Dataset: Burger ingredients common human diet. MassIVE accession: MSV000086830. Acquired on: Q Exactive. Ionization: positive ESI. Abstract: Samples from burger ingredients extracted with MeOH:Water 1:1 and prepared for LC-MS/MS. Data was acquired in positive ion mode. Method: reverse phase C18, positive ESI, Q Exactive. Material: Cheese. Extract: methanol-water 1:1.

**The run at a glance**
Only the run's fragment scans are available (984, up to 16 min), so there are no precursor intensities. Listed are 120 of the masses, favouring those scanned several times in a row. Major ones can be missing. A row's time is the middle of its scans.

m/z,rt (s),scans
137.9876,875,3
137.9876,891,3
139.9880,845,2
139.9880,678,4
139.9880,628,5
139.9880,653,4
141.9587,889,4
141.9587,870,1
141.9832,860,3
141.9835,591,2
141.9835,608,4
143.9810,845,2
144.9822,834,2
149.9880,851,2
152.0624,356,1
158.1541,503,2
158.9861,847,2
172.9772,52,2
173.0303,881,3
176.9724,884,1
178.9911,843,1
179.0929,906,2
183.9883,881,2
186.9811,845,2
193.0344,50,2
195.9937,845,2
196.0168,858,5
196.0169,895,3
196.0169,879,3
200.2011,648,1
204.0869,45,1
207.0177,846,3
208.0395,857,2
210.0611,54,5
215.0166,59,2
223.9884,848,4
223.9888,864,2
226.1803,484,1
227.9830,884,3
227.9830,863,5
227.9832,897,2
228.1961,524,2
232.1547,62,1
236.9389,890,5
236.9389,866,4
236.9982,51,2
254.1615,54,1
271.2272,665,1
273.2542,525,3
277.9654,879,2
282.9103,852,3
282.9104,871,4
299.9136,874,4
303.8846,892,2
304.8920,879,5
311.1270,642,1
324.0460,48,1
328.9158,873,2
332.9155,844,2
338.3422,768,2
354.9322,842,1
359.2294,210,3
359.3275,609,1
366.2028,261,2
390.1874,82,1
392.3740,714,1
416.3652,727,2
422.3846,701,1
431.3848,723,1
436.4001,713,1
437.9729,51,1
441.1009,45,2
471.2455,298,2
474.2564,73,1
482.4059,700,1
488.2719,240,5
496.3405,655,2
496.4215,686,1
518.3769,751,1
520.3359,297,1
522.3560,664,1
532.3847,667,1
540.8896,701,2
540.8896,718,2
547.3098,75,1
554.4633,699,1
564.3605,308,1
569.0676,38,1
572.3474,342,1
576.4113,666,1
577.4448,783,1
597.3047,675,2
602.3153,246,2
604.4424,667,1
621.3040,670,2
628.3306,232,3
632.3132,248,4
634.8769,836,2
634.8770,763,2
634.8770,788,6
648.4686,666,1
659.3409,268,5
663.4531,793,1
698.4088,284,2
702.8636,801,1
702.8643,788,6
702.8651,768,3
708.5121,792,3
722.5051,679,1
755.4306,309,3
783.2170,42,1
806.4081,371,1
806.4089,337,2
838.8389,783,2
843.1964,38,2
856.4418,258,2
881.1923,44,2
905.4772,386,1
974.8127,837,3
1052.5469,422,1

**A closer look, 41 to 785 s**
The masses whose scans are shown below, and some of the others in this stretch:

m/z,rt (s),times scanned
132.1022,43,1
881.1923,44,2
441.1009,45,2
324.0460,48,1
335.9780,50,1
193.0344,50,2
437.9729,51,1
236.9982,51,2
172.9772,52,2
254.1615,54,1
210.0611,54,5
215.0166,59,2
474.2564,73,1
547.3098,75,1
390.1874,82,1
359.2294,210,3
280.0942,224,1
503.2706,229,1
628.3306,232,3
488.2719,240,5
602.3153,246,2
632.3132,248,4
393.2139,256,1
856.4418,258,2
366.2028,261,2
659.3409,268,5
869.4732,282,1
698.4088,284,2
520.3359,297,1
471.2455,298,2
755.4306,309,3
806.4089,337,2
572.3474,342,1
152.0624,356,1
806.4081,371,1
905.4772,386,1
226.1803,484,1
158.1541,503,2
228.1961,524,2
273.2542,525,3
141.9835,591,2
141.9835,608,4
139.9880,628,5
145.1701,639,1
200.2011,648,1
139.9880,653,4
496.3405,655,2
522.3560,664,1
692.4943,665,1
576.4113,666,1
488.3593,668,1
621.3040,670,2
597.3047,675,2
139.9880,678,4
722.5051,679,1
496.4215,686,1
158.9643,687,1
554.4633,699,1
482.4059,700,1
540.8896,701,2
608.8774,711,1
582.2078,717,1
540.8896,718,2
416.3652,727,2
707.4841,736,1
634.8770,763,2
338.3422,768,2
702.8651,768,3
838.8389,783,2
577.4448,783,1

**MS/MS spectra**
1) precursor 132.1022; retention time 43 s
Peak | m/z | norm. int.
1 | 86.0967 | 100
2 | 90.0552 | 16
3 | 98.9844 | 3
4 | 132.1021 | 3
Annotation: Tentatively Leucine, CC(C)CC(N)C(=O)O or a related isomer (C6H13NO2, [M+H]+). Class: Carboxylic acids and derivatives.
Annotated peaks: 86.0967 = C5H12N+; 90.0552 = C3H8NO2+; 132.1021 = C6H14NO2+ (precursor)

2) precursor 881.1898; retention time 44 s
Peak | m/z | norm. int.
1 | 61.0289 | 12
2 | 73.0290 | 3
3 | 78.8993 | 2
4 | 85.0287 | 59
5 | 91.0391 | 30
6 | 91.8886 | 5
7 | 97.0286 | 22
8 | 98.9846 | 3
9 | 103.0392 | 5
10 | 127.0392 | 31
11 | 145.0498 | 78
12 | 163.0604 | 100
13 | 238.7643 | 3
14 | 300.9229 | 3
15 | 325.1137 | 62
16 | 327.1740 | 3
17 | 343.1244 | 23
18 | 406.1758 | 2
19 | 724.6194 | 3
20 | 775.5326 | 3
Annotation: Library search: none. No confident formula.

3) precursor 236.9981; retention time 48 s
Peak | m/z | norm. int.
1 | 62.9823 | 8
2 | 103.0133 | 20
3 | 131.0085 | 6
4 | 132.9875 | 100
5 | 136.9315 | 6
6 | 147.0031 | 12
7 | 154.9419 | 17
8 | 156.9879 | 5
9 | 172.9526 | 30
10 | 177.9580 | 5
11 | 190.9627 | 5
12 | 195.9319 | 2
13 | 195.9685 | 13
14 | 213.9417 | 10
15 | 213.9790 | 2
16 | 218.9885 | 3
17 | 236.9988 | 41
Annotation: Likely inorganic or metal-containing ion.

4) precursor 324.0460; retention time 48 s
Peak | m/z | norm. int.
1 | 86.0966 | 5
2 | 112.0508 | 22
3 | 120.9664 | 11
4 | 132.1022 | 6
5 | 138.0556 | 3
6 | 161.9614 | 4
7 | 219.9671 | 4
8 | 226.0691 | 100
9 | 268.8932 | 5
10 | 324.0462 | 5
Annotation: Likely N-Acetyl-glucosamine 1-phosphate, CC(=O)NC1C(OP(=O)(O)O)OC(CO)C(O)C1O (C8H16NO9P, [M+Na]+). Class: Organooxygen compounds.
Annotated peaks: 86.0966 = C5H12N+; 132.1022 = C6H14NO2+; 226.0691 = C8H13NNaO5+; 324.0462 = C8H16NNaO9P+ (precursor)
Chance of each structure for C8H16NO9P [M+Na]+: 0.82 N-Acetyl-glucosamine 1-phosphate, CC(=O)NC1C(OP(=O)(O)O)OC(CO)C(O)C1O; 0.18 other

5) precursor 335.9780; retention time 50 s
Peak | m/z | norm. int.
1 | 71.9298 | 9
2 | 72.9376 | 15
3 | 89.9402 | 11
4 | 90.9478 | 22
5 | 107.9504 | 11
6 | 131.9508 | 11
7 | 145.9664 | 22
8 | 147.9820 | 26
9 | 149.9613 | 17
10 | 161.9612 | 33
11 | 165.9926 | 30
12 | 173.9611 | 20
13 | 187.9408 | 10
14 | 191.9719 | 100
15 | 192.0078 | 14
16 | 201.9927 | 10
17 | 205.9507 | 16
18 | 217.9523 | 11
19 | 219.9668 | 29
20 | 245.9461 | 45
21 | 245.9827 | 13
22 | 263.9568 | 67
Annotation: Likely inorganic or metal-containing ion.

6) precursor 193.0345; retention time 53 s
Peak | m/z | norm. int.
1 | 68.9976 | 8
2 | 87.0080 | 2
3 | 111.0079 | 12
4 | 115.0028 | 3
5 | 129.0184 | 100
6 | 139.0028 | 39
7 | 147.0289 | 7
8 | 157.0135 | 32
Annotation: [M+H]+, C6H8O7, O=C(O)CC(O)(CC(=O)O)C(=O)O, Citric acid [level 2]. Belongs to Carboxylic acids and derivatives.
Annotated peaks: 68.9976 = C3HO2+; 111.0079 = C5H3O3+; 115.0028 = C4H3O4+; 129.0184 = C5H5O4+; 147.0289 = C5H7O5+; 157.0135 = C6H5O5+

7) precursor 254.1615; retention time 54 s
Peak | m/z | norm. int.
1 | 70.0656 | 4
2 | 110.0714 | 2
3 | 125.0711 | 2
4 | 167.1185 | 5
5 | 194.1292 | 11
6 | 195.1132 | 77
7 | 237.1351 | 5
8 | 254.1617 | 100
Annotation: Tentatively Verpacamide A, NC(N)=NCCCC1NC(=O)C2CCCN2C1=O or a related isomer (C11H19N5O2, [M+H]+). Class: Carboxylic acids and derivatives.
Annotated peaks: 70.0656 = C4H8N+; 167.1185 = C9H15N2O+; 194.1292 = C10H16N3O+; 195.1132 = C10H15N2O2+; 237.1351 = C11H17N4O2+; 254.1617 = C11H20N5O2+ (precursor)

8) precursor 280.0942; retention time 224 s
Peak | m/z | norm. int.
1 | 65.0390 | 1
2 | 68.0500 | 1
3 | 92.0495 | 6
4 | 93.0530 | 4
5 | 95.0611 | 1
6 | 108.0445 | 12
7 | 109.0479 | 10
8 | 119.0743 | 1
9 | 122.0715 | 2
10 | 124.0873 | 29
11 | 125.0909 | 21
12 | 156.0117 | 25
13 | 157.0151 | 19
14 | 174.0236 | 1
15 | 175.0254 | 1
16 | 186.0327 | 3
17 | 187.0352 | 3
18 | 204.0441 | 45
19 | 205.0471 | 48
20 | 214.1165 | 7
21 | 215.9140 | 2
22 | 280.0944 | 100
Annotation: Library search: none. No confident formula.

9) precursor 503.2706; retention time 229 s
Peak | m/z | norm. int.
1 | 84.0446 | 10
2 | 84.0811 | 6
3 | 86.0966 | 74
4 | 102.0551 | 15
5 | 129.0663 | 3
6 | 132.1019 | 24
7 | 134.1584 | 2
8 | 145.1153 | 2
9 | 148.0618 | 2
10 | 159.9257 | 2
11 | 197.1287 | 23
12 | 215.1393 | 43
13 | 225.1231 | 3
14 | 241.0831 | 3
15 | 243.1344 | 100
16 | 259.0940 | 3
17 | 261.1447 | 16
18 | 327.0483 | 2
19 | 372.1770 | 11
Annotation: Tentatively CC(C)CC(N)C(=O)NC(CCC(=O)O)C(=O)NC(CCC(=O)O)C(=O)NC(CC(C)C)C(=O)O or a related isomer (C22H38N4O9, [M+H]+). Class: Polypeptides.
Annotated peaks: 84.0446 = C4H6NO+; 84.0811 = C5H10N+; 86.0966 = C5H12N+; 102.0551 = C4H8NO2+; 132.1019 = C6H14NO2+; 197.1287 = C10H17N2O2+; 215.1393 = C10H19N2O3+; 243.1344 = C11H19N2O4+; 261.1447 = C11H21N2O5+; 372.1770 = C16H26N3O7+
Chance of each structure for C22H38N4O9 [M+H]+: 0.34 CC(C)CC(N)C(=O)NC(CCC(=O)O)C(=O)NC(CCC(=O)O)C(=O)NC(CC(C)C)C(=O)O; 0.66 other

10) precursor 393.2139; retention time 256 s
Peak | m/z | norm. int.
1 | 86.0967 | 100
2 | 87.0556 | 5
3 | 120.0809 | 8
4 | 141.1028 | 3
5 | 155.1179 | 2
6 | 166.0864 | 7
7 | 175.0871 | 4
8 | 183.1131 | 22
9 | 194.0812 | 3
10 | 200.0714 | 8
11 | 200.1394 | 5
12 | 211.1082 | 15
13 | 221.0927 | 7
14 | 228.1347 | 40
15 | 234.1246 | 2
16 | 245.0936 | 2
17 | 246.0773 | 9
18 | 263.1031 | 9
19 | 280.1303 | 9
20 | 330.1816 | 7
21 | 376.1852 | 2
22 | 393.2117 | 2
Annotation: Tentatively Leu-Asn-Phe, CC(C)CC(N)C(=O)NC(CC(N)=O)C(=O)NC(Cc1ccccc1)C(=O)O or a related isomer (C19H28N4O5, [M+H]+). Class: Polypeptides.
Annotated peaks: 86.0967 = C5H12N+; 87.0556 = C3H7N2O+; 120.0809 = C8H10N+; 166.0864 = C9H12NO2+; 175.0871 = C10H11N2O+; 183.1131 = C9H15N2O2+; 200.0714 = C12H10NO2+; 200.1394 = C9H18N3O2+; 211.1082 = C10H15N2O3+; 221.0927 = C11H13N2O3+; 228.1347 = C10H18N3O3+; 246.0773 = C13H12NO4+; 263.1031 = C13H15N2O4+; 280.1303 = C13H18N3O4+; 330.1816 = C18H24N3O3+; 393.2117 = C19H29N4O5+ (precursor)
Chance of each structure for C19H28N4O5 [M+H]+: 0.30 Leu-Asn-Phe, CC(C)CC(N)C(=O)NC(CC(N)=O)C(=O)NC(Cc1ccccc1)C(=O)O; 0.10 Ile-Asn-Phe, CCC(C)C(N)C(=O)NC(CC(N)=O)C(=O)NC(Cc1ccccc1)C(=O)O; 0.60 other

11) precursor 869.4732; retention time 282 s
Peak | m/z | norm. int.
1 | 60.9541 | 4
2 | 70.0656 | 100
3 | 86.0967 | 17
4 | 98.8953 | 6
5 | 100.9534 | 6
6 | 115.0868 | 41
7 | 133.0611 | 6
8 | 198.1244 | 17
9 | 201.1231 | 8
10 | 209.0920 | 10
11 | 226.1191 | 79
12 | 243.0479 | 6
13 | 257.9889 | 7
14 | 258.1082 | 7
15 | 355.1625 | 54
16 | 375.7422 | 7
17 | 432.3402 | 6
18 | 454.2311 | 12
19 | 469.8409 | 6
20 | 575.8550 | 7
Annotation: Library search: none. No confident formula.

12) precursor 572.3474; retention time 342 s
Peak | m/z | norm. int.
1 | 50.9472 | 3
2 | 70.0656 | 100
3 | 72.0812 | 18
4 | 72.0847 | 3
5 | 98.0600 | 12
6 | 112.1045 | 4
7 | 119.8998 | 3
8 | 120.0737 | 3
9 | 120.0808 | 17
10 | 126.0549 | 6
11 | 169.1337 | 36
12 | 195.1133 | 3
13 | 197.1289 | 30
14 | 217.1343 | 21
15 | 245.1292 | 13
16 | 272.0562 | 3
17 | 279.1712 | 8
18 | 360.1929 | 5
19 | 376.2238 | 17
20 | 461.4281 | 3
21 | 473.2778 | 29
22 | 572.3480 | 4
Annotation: Tentatively CC(C)CC(NC(=O)C(Cc1ccccc1)NC(=O)C1CCCN1C(=O)C1CCCN1C(=O)C(N)C(C)C)C(=O)O or a related isomer (C30H45N5O6, [M+H]+). Class: Polypeptides.
Annotated peaks: 70.0656 = C4H8N+; 72.0812 = C4H10N+; 98.0600 = C5H8NO+; 120.0808 = C8H10N+; 126.0549 = C6H8NO2+; 169.1337 = C9H17N2O+; 197.1289 = C10H17N2O2+; 217.1343 = C13H17N2O+; 245.1292 = C14H17N2O2+; 279.1712 = C15H23N2O3+; 360.1929 = C19H26N3O4+; 376.2238 = C20H30N3O4+; 473.2778 = C25H37N4O5+; 572.3480 = C30H46N5O6+ (precursor)

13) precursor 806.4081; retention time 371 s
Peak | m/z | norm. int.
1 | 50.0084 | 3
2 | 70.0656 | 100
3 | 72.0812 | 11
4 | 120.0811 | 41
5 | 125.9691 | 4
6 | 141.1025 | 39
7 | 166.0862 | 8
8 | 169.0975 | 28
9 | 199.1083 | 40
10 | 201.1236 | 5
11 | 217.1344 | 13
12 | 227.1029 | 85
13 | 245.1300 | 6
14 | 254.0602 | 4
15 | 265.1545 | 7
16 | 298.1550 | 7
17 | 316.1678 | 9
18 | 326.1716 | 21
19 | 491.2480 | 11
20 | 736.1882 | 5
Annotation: Tentatively CC(N)C(=O)N1CCCC1C(=O)NC(Cc1ccccc1)C(=O)N1CCCC1C(=O)NC(CCC(=O)O)C(=O)NC(C(=O)NC(Cc1ccccc1)C(=O)O)C(C)C or a related isomer (C41H55N7O10, [M+H]+). Class: Carboxylic acids and derivatives.
Annotated peaks: 70.0656 = C4H8N+; 72.0812 = C4H10N+; 120.0811 = C8H10N+; 141.1025 = C7H13N2O+; 166.0862 = C9H12NO2+; 169.0975 = C8H13N2O2+; 199.1083 = C9H15N2O3+; 201.1236 = C9H17N2O3+; 217.1344 = C13H17N2O+; 227.1029 = C10H15N2O4+; 265.1545 = C14H21N2O3+; 298.1550 = C17H20N3O2+; 326.1716 = C15H24N3O5+; 491.2480 = C19H35N6O9+

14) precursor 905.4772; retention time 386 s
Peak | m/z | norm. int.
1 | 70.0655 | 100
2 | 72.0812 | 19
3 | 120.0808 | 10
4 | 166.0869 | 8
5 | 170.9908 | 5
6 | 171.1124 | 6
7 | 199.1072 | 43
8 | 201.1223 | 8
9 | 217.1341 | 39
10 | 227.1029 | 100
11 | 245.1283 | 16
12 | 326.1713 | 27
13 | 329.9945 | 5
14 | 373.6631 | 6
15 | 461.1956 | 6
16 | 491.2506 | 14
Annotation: Tentatively CC(NC(=O)C(N)C(C)C)C(=O)N1CCCC1C(=O)NC(Cc1ccccc1)C(=O)N1CCCC1C(=O)NC(CCC(=O)O)C(=O)NC(C(=O)NC(Cc1ccccc1)C(=O)O)C(C)C or a related isomer (C46H64N8O11, [M+H]+). Class: Carboxylic acids and derivatives.
Annotated peaks: 70.0655 = C4H8N+; 72.0812 = C4H10N+; 120.0808 = C8H10N+; 166.0869 = C9H12NO2+; 171.1124 = C8H15N2O2+; 217.1341 = C13H17N2O+; 227.1029 = C10H15N2O4+; 245.1283 = C14H17N2O2+; 326.1713 = C15H24N3O5+
Chance of each structure for C46H64N8O11 [M+H]+: 0.33 CC(NC(=O)C(N)C(C)C)C(=O)N1CCCC1C(=O)NC(Cc1ccccc1)C(=O)N1CCCC1C(=O)NC(CCC(=O)O)C(=O)NC(C(=O)NC(Cc1ccccc1)C(=O)O)C(C)C; 0.04 CC(NC(=O)C(NC(=O)C(N)Cc1ccccc1)C(C)C)C(=O)N1CCCC1C(=O)NC(Cc1ccccc1)C(=O)N1CCCC1C(=O)NC(CCC(=O)O)C(=O)NC(C(=O)O)C(C)C; 0.63 other

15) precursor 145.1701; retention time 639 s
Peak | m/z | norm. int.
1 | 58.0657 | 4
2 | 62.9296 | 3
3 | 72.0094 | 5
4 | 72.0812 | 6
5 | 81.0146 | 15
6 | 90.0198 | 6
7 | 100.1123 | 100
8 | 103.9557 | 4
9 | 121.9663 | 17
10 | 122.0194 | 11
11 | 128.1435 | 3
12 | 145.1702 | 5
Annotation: Ion C8H21N2+, likely [M+H]+ of C8H20N2; structure open. Class: Organonitrogen compounds.
Annotated peaks: 72.0812 = C4H10N+; 100.1123 = C6H14N+; 145.1702 = C8H21N2+ (precursor)

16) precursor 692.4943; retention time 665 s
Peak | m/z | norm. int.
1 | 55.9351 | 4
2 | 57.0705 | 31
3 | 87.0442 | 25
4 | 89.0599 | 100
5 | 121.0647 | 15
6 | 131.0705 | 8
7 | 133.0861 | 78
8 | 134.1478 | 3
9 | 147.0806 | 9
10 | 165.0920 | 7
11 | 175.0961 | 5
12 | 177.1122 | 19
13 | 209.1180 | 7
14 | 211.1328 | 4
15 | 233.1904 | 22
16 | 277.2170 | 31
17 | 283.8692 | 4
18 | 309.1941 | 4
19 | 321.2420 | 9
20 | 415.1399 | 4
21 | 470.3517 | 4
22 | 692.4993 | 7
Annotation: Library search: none. Ranked ion formulas (unconfirmed): C36H70NO11+, score 0.41.

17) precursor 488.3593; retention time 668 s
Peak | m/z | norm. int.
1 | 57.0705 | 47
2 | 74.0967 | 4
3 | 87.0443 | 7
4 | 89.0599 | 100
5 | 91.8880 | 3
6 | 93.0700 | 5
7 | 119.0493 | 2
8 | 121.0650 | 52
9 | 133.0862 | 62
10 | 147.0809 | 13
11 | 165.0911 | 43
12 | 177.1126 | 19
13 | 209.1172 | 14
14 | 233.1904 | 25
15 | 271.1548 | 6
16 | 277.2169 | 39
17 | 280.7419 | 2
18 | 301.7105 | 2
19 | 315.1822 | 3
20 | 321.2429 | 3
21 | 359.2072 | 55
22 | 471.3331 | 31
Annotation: Likely CC(C)(C)CC(C)(C)c1ccc(OCCOCCOCCOCCOCCOCCO)cc1 (C26H46O7, [M+NH4]+). Class: Benzene and substituted derivatives.
Annotated peaks: 57.0705 = C4H9+; 87.0443 = C4H7O2+; 93.0700 = C7H9+; 121.0650 = C8H9O+; 147.0809 = C10H11O+; 165.0911 = C10H13O2+; 209.1172 = C12H17O3+; 233.1904 = C16H25O+; 271.1548 = C14H23O5+; 359.2072 = C18H31O7+; 471.3331 = C26H47O7+
Chance of each structure for C26H46O7 [M+NH4]+: 0.78 CC(C)(C)CC(C)(C)c1ccc(OCCOCCOCCOCCOCCOCCO)cc1; 0.22 other

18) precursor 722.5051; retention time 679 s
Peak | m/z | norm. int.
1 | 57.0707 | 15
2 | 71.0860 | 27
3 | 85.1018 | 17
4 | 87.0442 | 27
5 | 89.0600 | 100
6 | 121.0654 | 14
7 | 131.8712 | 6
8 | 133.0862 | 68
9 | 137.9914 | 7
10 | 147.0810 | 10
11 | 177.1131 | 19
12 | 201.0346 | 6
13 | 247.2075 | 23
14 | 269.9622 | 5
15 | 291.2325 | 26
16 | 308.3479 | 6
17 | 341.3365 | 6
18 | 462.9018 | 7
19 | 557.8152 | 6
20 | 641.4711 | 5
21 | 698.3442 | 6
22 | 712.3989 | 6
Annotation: Tentatively CCCCCCCCCc1ccc(OCCOCCOCCOCCOCCOCCOCCOCCOCCOCCOCCO)cc1 or a related isomer (C37H68O12, [M+NH4]+). Class: Phenol ethers.
Annotated peaks: 57.0707 = C4H9+; 71.0860 = C5H11+; 85.1018 = C6H13+; 87.0442 = C4H7O2+; 89.0600 = C4H9O2+; 121.0654 = C8H9O+; 133.0862 = C6H13O3+; 147.0810 = C10H11O+; 177.1131 = C8H17O4+; 291.2325 = C19H31O2+
Chance of each structure for C37H68O12 [M+NH4]+: 0.37 CCCCCCCCCc1ccc(OCCOCCOCCOCCOCCOCCOCCOCCOCCOCCOCCO)cc1; 0.11 CCCCCCC(C)(C)c1ccc(OCCOCCOCCOCCOCCOCCOCCOCCOCCOCCOCCO)cc1; 0.06 CCC(C)CCC(CC)c1ccc(OCCOCCOCCOCCOCCOCCOCCOCCOCCOCCOCCO)cc1; 0.46 other

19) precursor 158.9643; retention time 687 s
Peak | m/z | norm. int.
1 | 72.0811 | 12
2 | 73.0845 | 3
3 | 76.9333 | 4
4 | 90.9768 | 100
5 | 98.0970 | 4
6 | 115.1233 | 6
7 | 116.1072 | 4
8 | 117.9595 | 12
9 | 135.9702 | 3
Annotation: Likely salt cluster ion.

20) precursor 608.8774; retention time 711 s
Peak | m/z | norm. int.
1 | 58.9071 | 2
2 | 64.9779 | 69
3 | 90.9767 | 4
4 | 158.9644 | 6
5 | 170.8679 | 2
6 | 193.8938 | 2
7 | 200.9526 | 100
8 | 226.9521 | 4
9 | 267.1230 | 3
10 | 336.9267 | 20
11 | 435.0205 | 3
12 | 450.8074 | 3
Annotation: Likely inorganic or metal-containing ion.

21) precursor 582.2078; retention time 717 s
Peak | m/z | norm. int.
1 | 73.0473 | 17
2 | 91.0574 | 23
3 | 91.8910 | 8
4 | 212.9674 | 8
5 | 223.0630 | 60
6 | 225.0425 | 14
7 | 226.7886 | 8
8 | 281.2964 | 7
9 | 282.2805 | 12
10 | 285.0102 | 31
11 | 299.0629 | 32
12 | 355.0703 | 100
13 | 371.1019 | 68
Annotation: Likely siloxane background ion.

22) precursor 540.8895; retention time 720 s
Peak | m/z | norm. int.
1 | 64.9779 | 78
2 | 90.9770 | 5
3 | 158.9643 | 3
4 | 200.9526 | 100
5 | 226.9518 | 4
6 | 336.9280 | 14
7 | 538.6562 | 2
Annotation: Likely inorganic or metal-containing ion.

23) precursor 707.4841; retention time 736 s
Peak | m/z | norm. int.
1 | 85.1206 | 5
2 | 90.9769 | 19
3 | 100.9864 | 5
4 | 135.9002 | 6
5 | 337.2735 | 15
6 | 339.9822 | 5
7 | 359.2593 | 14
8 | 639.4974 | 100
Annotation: Ion formula probably C41H72O5PS+.

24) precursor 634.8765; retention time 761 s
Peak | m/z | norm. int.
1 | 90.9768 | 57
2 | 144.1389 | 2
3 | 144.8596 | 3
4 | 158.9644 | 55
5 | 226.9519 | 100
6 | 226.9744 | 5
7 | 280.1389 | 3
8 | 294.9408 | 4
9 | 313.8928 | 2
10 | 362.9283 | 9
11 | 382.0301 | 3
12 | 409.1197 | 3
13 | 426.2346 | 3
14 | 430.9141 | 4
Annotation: Likely salt cluster ion.

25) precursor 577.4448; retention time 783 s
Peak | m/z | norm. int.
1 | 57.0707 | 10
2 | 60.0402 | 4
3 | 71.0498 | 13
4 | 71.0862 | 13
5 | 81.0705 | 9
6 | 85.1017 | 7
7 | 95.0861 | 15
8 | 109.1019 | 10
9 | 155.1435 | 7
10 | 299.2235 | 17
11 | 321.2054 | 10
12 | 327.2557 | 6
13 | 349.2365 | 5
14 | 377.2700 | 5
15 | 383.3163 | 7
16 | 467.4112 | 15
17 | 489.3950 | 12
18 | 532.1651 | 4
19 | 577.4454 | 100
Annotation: Composition C33H62NaO6+; not identified further. Class: Glycerolipids.
Annotated peaks: 57.0707 = C4H9+; 71.0498 = C4H7O+; 71.0862 = C5H11+; 81.0705 = C6H9+; 85.1017 = C6H13+; 95.0861 = C7H11+; 109.1019 = C8H13+; 155.1435 = C10H19O+; 349.2365 = C19H34NaO4+; 383.3163 = C23H43O4+; 467.4112 = C29H55O4+; 489.3950 = C31H53O4+; 577.4454 = C33H62NaO6+ (precursor)

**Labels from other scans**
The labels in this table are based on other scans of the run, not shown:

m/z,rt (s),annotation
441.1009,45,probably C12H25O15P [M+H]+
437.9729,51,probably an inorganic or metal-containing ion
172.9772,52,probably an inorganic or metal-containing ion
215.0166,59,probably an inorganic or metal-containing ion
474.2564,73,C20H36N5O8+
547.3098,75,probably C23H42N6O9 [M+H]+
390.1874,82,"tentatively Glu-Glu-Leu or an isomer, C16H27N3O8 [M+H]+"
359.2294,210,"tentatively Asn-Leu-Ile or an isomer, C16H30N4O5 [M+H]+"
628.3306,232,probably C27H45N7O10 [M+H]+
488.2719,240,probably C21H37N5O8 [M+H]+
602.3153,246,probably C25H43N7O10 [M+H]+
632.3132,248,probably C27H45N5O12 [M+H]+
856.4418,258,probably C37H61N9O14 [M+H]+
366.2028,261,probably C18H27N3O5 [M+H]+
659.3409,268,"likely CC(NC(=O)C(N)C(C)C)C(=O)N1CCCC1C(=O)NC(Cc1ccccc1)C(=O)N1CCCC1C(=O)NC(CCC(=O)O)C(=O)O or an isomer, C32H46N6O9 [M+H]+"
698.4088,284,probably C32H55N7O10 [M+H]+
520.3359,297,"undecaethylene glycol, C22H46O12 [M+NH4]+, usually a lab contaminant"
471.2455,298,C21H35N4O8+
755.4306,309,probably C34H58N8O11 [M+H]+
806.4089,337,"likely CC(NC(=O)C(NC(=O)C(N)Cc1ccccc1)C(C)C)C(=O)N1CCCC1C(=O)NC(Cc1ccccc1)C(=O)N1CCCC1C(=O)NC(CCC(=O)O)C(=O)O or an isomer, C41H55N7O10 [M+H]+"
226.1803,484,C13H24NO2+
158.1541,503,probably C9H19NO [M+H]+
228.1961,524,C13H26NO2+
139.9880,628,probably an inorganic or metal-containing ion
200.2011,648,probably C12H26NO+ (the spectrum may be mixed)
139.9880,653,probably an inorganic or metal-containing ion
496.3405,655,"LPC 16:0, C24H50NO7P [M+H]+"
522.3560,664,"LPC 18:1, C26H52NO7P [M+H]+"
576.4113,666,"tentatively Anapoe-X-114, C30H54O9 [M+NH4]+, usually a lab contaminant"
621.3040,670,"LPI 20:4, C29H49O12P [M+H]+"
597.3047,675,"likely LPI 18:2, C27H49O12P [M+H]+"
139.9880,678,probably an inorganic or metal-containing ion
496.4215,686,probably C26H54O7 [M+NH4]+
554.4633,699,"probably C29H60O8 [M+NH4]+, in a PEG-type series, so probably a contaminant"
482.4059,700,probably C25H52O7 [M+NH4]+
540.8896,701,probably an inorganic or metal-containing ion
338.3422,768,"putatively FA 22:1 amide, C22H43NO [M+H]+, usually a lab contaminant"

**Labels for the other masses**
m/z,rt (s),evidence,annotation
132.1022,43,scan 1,"tentatively Leucine or an isomer, C6H13NO2 [M+H]+"
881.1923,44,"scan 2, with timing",probably [2M+H]+ of the molecule that gives 441.1009 (C12H25O15P)
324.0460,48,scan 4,"likely N-Acetyl-glucosamine 1-phosphate, C8H16NO9P [M+Na]+"
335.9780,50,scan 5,probably an inorganic or metal-containing ion
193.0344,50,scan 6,"putatively Citric acid, C6H8O7 [M+H]+"
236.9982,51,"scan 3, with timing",probably [M+2Na-H]+ of the molecule that gives 193.0344 (putatively Citric acid)
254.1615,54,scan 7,"tentatively Verpacamide A or an isomer, C11H19N5O2 [M+H]+"
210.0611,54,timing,probably [M+NH4]+ of the molecule that gives 193.0344 (putatively Citric acid)
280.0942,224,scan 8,unknown
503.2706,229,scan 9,"tentatively CC(C)CC(N)C(=O)NC(CCC(=O)O)C(=O)NC(CCC(=O)O)C(=O)NC(CC(C)C)C(=O)O or an isomer, C22H38N4O9 [M+H]+"
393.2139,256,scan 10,"tentatively Leu-Asn-Phe or an isomer, C19H28N4O5 [M+H]+"
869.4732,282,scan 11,unknown
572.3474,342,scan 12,"tentatively CC(C)CC(NC(=O)C(Cc1ccccc1)NC(=O)C1CCCN1C(=O)C1CCCN1C(=O)C(N)C(C)C)C(=O)O or an isomer, C30H45N5O6 [M+H]+"
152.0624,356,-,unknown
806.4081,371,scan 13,"tentatively CC(N)C(=O)N1CCCC1C(=O)NC(Cc1ccccc1)C(=O)N1CCCC1C(=O)NC(CCC(=O)O)C(=O)NC(C(=O)NC(Cc1ccccc1)C(=O)O)C(C)C or an isomer, C41H55N7O10 [M+H]+"
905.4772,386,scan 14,"tentatively CC(NC(=O)C(N)C(C)C)C(=O)N1CCCC1C(=O)NC(Cc1ccccc1)C(=O)N1CCCC1C(=O)NC(CCC(=O)O)C(=O)NC(C(=O)NC(Cc1ccccc1)C(=O)O)C(C)C or an isomer, C46H64N8O11 [M+H]+"
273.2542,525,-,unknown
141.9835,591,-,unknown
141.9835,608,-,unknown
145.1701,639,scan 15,probably C8H20N2 [M+H]+
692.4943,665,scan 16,unknown
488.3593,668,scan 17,"likely CC(C)(C)CC(C)(C)c1ccc(OCCOCCOCCOCCOCCOCCO)cc1, C26H46O7 [M+NH4]+, usually a lab contaminant"
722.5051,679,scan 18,"tentatively CCCCCCCCCc1ccc(OCCOCCOCCOCCOCCOCCOCCOCCOCCOCCOCCO)cc1 or an isomer, C37H68O12 [M+NH4]+, usually a lab contaminant"
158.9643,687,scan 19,probably a salt cluster ion
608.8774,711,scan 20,probably an inorganic or metal-containing ion
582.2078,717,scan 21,probably a siloxane background ion
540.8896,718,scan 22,probably an inorganic or metal-containing ion
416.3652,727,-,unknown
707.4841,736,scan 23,tentatively C41H72O5PS+
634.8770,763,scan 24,probably a salt cluster ion
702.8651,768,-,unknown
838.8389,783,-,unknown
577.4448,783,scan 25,C33H62NaO6+

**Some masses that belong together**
- At 45 s, 2 masses probably come from one molecule, C12H25O15P: 441.1009 [M+H]+ and 881.1923 [2M+H]+.
- At 50 s, 3 masses probably come from one molecule, putatively Citric acid (C6H8O7): 193.0344 [M+H]+, 210.0611 [M+NH4]+ and 236.9982 [M+2Na-H]+.